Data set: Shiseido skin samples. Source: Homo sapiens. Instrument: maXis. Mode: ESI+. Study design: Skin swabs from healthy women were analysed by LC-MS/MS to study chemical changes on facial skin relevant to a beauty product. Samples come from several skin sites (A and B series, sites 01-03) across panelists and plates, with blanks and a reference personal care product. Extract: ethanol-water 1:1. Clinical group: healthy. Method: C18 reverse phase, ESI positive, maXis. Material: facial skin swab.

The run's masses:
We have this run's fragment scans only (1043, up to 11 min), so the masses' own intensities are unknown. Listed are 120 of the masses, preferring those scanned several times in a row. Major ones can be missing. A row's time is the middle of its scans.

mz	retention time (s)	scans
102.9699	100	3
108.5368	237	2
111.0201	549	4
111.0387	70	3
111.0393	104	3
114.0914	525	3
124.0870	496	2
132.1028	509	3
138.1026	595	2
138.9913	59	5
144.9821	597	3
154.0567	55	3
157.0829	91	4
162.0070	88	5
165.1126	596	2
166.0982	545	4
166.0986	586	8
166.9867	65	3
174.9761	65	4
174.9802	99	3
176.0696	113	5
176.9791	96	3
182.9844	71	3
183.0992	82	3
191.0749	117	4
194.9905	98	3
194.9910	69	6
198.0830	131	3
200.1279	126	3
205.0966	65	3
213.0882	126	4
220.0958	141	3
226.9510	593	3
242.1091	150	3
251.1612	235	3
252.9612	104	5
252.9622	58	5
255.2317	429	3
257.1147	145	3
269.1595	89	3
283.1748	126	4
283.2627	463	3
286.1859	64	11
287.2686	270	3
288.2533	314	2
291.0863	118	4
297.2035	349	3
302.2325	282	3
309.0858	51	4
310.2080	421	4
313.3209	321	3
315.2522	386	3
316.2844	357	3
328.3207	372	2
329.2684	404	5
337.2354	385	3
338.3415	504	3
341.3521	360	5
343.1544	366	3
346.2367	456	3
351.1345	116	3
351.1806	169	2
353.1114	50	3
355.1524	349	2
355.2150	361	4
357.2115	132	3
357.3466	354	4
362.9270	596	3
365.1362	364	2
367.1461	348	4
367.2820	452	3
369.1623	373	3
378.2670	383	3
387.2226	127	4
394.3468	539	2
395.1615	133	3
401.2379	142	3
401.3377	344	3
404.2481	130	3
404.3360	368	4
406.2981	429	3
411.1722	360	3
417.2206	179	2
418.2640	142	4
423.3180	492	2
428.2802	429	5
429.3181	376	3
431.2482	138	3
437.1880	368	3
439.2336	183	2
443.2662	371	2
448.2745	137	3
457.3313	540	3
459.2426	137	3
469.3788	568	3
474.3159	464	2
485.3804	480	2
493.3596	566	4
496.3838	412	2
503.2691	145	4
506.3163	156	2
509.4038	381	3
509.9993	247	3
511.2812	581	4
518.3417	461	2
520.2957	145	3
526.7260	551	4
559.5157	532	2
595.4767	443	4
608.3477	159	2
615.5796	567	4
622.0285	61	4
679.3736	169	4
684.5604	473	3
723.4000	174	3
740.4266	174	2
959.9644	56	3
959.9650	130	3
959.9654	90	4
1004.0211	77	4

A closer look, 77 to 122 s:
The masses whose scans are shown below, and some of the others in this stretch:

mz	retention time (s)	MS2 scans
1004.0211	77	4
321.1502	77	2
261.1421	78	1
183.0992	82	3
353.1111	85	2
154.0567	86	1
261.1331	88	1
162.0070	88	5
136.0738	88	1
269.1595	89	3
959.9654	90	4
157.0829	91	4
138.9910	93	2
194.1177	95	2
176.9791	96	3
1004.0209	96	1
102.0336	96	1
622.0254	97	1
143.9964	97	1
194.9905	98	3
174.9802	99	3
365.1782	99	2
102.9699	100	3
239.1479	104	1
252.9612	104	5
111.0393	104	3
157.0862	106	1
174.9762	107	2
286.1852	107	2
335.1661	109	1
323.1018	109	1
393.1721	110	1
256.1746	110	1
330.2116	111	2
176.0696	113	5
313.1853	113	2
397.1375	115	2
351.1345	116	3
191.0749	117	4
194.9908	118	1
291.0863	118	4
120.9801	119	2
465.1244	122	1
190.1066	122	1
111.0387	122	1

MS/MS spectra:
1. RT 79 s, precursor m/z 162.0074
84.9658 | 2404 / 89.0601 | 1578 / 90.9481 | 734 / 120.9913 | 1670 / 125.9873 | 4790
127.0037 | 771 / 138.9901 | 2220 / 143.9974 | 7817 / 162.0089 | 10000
Neutral losses: H2O to 143.9974, 2 H2O to 125.9873.

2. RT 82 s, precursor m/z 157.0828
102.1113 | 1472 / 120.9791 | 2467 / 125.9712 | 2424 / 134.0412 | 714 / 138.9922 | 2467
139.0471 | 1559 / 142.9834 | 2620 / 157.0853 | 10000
Best ion formula, uncertain: C6H14NaO3+. A better scan would help confirm this.

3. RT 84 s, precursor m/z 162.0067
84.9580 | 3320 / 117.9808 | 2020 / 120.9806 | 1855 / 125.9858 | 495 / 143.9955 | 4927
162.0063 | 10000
Likely inorganic or metal-containing ion. A better scan would help confirm this.

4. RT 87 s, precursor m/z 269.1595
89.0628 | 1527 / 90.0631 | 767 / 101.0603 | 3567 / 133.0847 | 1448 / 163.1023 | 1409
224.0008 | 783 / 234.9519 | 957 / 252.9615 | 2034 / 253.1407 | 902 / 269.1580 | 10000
The ion is C11H25O7+. A better scan would help confirm this.

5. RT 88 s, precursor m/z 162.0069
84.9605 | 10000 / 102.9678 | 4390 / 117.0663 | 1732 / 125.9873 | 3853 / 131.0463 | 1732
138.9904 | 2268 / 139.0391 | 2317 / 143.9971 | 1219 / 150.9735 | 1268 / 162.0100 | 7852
Likely inorganic or metal-containing ion.

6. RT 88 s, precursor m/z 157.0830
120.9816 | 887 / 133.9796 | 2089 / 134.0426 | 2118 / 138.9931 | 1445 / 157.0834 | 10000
Best ion formula, uncertain: C6H14NaO3+. A better scan would help confirm this.

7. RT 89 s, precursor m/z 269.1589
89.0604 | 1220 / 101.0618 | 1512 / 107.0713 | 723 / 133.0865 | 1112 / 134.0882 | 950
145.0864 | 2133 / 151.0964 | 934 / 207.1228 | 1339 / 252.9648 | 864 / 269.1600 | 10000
C11H25O7+; most likely C11H24O7 as [M+H]+. No structure assigned.
Ranked candidates for C11H24O7 [M+H]+: 1,3-bis[2-(2-hydroxyethoxy)ethoxy]propan-2-ol, OCCOCCOCC(O)COCCOCCO: 0.14 | OCCOCCOCCOCC(O)COCCO (in silico): 0.07 | not listed: 0.79
Peaks: 269.1600 C11H25O7+ (precursor) | 207.1228 C9H19O5+ | 151.0964 C6H15O4+ | 145.0864 C7H13O3+ | 133.0865 C6H13O3+ | 107.0713 C4H11O3+ | 89.0604 C4H9O2+

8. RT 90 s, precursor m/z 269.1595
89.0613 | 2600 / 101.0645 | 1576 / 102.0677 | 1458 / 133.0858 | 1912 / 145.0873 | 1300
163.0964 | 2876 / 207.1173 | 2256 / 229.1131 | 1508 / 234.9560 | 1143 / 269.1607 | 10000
The ion is C11H25O7+. A better scan would help confirm this.

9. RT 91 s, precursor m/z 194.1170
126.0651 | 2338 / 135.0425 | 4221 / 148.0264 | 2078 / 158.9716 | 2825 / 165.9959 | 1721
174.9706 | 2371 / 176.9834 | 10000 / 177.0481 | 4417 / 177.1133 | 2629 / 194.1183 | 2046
Best ion formula, uncertain: C11H16NO2+. A better scan would help confirm this. Some main peaks are unassigned, so the spectrum may be mixed.

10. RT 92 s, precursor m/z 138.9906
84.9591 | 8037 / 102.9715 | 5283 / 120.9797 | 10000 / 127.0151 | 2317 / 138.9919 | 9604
Reads as calcium adduct ion (CaCH7O5+).

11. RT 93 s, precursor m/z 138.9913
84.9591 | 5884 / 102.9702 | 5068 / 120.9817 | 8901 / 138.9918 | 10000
Reads as calcium adduct ion (CaCH7O5+).

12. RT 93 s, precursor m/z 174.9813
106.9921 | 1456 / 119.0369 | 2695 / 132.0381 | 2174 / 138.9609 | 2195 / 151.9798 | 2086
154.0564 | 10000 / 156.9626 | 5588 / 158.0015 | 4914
Likely inorganic or metal-containing ion. A better scan would help confirm this.

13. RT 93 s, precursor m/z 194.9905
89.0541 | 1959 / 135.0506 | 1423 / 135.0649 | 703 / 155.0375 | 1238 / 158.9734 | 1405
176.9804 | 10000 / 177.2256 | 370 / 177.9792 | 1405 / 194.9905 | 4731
Likely inorganic or metal-containing ion.

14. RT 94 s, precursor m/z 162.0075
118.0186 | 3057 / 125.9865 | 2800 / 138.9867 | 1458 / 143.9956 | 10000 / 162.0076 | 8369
Likely inorganic or metal-containing ion. A better scan would help confirm this.

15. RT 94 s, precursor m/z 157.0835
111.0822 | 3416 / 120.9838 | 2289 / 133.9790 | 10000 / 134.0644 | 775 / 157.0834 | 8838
Best ion formula, uncertain: C6H14NaO3+. A better scan would help confirm this. Some main peaks are unassigned, so the spectrum may be mixed.

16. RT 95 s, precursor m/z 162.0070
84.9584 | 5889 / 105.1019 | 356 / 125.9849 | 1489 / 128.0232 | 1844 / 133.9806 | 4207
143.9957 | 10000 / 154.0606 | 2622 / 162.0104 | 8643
Likely inorganic or metal-containing ion.

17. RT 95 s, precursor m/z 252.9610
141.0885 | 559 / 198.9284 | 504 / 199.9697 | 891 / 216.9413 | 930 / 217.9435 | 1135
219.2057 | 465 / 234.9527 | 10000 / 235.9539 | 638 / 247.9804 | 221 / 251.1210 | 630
Likely inorganic or metal-containing ion.

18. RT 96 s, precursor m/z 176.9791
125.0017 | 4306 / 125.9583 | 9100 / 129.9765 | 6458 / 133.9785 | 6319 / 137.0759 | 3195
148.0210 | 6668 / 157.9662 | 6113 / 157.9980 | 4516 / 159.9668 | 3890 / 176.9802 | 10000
Likely inorganic or metal-containing ion. A better scan would help confirm this.

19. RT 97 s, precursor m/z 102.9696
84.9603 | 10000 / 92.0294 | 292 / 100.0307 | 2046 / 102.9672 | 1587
Likely inorganic or metal-containing ion.

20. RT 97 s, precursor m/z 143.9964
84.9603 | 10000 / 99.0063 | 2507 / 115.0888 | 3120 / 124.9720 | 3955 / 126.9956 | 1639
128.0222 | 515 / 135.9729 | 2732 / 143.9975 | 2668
Likely inorganic or metal-containing ion. A better scan would help confirm this.

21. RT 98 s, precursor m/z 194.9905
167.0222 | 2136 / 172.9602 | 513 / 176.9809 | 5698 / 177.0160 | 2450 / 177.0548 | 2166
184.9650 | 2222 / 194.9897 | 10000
The ion is C6H4NaO6+. A better scan would help confirm this.

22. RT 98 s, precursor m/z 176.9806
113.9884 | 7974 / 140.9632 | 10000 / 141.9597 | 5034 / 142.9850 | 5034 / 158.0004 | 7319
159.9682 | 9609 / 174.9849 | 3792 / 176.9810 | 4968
Likely inorganic or metal-containing ion.

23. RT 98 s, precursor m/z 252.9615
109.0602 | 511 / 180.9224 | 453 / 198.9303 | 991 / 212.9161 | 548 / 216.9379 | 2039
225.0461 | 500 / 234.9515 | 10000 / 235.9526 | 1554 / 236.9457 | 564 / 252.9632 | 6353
Likely inorganic or metal-containing ion.

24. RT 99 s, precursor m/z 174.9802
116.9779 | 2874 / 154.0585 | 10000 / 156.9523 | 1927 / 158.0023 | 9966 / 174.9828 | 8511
Likely inorganic or metal-containing ion. A better scan would help confirm this.

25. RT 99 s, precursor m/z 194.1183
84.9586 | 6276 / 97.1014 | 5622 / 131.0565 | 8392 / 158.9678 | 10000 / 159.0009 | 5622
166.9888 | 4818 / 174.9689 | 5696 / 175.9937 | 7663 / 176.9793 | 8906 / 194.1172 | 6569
Best ion formula, uncertain: C11H16NO2+. A better scan would help confirm this. Some main peaks are unassigned, so the spectrum may be mixed.

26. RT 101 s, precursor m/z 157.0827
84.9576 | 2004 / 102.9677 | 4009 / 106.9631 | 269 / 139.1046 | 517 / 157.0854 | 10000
Best ion formula, uncertain: C6H14NaO3+. A better scan would help confirm this.

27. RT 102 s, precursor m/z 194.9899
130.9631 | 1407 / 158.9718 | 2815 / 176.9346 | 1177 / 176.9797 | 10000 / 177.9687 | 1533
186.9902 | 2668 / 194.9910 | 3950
The ion is C6H4NaO6+. A better scan would help confirm this.
Ranked candidates for C6H4O6 [M+Na]+: Tetrahydroxyquinone, O=C1C(O)=C(O)C(=O)C(O)=C1O: 0.13 | 3,5-dihydroxy-4-oxo-4H-pyran-2-carboxylic acid, O=C(O)c1occ(O)c(=O)c1O: 0.08 | not listed: 0.79

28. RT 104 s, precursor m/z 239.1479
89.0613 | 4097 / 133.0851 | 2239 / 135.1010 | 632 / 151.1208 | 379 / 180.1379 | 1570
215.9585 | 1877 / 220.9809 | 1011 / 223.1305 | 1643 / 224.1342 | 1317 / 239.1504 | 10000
Likely pentaethylene glycol, OCCOCCOCCOCCOCCO (C10H22O6, [M+H]+).

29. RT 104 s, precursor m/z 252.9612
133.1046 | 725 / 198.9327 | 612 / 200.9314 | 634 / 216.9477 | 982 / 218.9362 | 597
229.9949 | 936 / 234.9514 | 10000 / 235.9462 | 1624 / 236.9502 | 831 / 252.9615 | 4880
Likely inorganic or metal-containing ion.

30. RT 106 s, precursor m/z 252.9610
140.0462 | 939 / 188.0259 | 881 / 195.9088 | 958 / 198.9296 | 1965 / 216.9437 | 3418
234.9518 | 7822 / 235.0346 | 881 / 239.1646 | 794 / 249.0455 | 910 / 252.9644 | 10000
Likely inorganic or metal-containing ion.

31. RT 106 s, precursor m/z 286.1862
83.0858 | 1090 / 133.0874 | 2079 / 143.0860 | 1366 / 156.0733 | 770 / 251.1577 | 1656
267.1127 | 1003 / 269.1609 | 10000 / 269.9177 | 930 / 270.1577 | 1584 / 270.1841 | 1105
C11H28NO7+; most likely C11H24O7 as [M+NH4]+. No structure assigned. A better scan would help confirm this.
Ranked candidates for C11H24O7 [M+NH4]+: 1,3-bis[2-(2-hydroxyethoxy)ethoxy]propan-2-ol, OCCOCCOCC(O)COCCOCCO: 0.24 | OCCOCC(CO)(COCCO)COCCO: 0.09 | COCC(O)COCC(O)COCC(O)COC: 0.04 | COCC(CO)(CO)COCC(CO)(CO)CO: 0.04 | OCCOCCOCCOCC(CO)(CO)CO: 0.03 | not listed: 0.56
Peaks: 270.1577 C10H24NO7+ | 269.1609 C11H25O7+ | 143.0860 C11H11+ | 133.0874 C6H13O3+ | 83.0858 C6H11+

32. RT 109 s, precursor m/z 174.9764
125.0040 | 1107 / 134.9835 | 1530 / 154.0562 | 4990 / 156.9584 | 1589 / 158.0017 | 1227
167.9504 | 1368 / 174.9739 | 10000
Likely inorganic or metal-containing ion. A better scan would help confirm this.

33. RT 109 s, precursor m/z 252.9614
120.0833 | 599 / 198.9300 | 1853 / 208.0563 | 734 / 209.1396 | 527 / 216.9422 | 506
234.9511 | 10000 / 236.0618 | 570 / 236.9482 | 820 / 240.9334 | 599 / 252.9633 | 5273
Likely inorganic or metal-containing ion.

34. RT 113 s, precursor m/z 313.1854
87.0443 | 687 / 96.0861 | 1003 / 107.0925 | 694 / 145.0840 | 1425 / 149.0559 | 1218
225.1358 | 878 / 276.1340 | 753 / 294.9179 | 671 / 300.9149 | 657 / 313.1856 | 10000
Best ion formula, uncertain: C13H29O8+.

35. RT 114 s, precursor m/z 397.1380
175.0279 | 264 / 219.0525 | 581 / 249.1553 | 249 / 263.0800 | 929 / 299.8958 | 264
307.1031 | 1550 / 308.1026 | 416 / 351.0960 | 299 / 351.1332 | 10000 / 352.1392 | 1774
Tentative formulas, best first: C13H25N4O8S+, score 0.09. Neutral losses: CH2O2 to 351.1332.

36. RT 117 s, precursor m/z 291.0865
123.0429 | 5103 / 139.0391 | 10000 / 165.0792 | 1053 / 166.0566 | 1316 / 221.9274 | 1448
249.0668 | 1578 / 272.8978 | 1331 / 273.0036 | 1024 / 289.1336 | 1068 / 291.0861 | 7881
C15H15O6+; most likely C15H14O6 as [M+H]+. No structure assigned. Likely class: Flavonoids.
Ranked candidates for C15H14O6 [M+H]+: epicatechin, Oc1cc(O)c2c(c1)OC(c1ccc(O)c(O)c1)C(O)C2: 0.29 | Robinetinidol, Oc1ccc2c(c1)OC(c1cc(O)c(O)c(O)c1)C(O)C2: 0.03 | not listed: 0.68
Peaks: 291.0861 C15H15O6+ (precursor) | 139.0391 C7H7O3+ | 123.0429 C7H7O2+

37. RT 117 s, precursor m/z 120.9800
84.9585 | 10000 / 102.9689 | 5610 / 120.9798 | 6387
Likely inorganic or metal-containing ion. A better scan would help confirm this.

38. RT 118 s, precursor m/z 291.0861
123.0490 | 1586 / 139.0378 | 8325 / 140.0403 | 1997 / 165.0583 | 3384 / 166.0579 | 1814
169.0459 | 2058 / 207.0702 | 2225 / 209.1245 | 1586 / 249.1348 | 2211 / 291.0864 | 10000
C15H15O6+; most likely C15H14O6 as [M+H]+. No structure assigned.

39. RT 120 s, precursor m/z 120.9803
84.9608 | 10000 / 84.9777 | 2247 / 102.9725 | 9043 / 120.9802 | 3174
Likely inorganic or metal-containing ion. A better scan would help confirm this.

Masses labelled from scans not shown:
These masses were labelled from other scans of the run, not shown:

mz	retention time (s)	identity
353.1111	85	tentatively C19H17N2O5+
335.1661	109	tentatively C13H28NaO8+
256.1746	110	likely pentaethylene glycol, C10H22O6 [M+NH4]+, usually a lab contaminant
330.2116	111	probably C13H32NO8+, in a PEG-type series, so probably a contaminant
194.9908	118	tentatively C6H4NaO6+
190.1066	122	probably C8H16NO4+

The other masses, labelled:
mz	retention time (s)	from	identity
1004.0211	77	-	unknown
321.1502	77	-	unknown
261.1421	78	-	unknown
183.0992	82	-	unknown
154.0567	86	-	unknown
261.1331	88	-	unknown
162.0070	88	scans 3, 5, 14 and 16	probably an inorganic or metal-containing ion
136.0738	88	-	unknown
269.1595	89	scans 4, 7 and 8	probably C11H24O7 [M+H]+
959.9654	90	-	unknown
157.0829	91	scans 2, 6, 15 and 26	tentatively C6H14NaO3+
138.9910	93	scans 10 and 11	probably a calcium adduct ion
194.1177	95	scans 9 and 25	tentatively C11H16NO2+ (the spectrum may be mixed)
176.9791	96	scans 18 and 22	probably an inorganic or metal-containing ion
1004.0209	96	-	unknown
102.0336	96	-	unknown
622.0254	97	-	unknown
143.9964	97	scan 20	probably an inorganic or metal-containing ion
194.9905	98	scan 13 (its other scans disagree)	probably an inorganic or metal-containing ion
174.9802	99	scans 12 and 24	probably an inorganic or metal-containing ion
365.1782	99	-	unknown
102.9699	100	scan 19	probably an inorganic or metal-containing ion
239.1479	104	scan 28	likely pentaethylene glycol, C10H22O6 [M+H]+, usually a lab contaminant
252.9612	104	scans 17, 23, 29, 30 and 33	probably an inorganic or metal-containing ion
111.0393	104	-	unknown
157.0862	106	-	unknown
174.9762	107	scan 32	probably an inorganic or metal-containing ion
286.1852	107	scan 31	probably C11H24O7 [M+NH4]+, in a PEG-type series, so probably a contaminant
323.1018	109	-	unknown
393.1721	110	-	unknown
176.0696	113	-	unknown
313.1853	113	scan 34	tentatively C13H29O8+
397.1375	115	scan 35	unknown
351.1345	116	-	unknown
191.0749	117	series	probably a PEG-type polymer or detergent, in a series with steps of C2H4O
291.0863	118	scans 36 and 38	probably C15H14O6 [M+H]+
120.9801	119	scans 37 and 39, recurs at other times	probably an inorganic or metal-containing ion (perhaps background, or a peak's tail)
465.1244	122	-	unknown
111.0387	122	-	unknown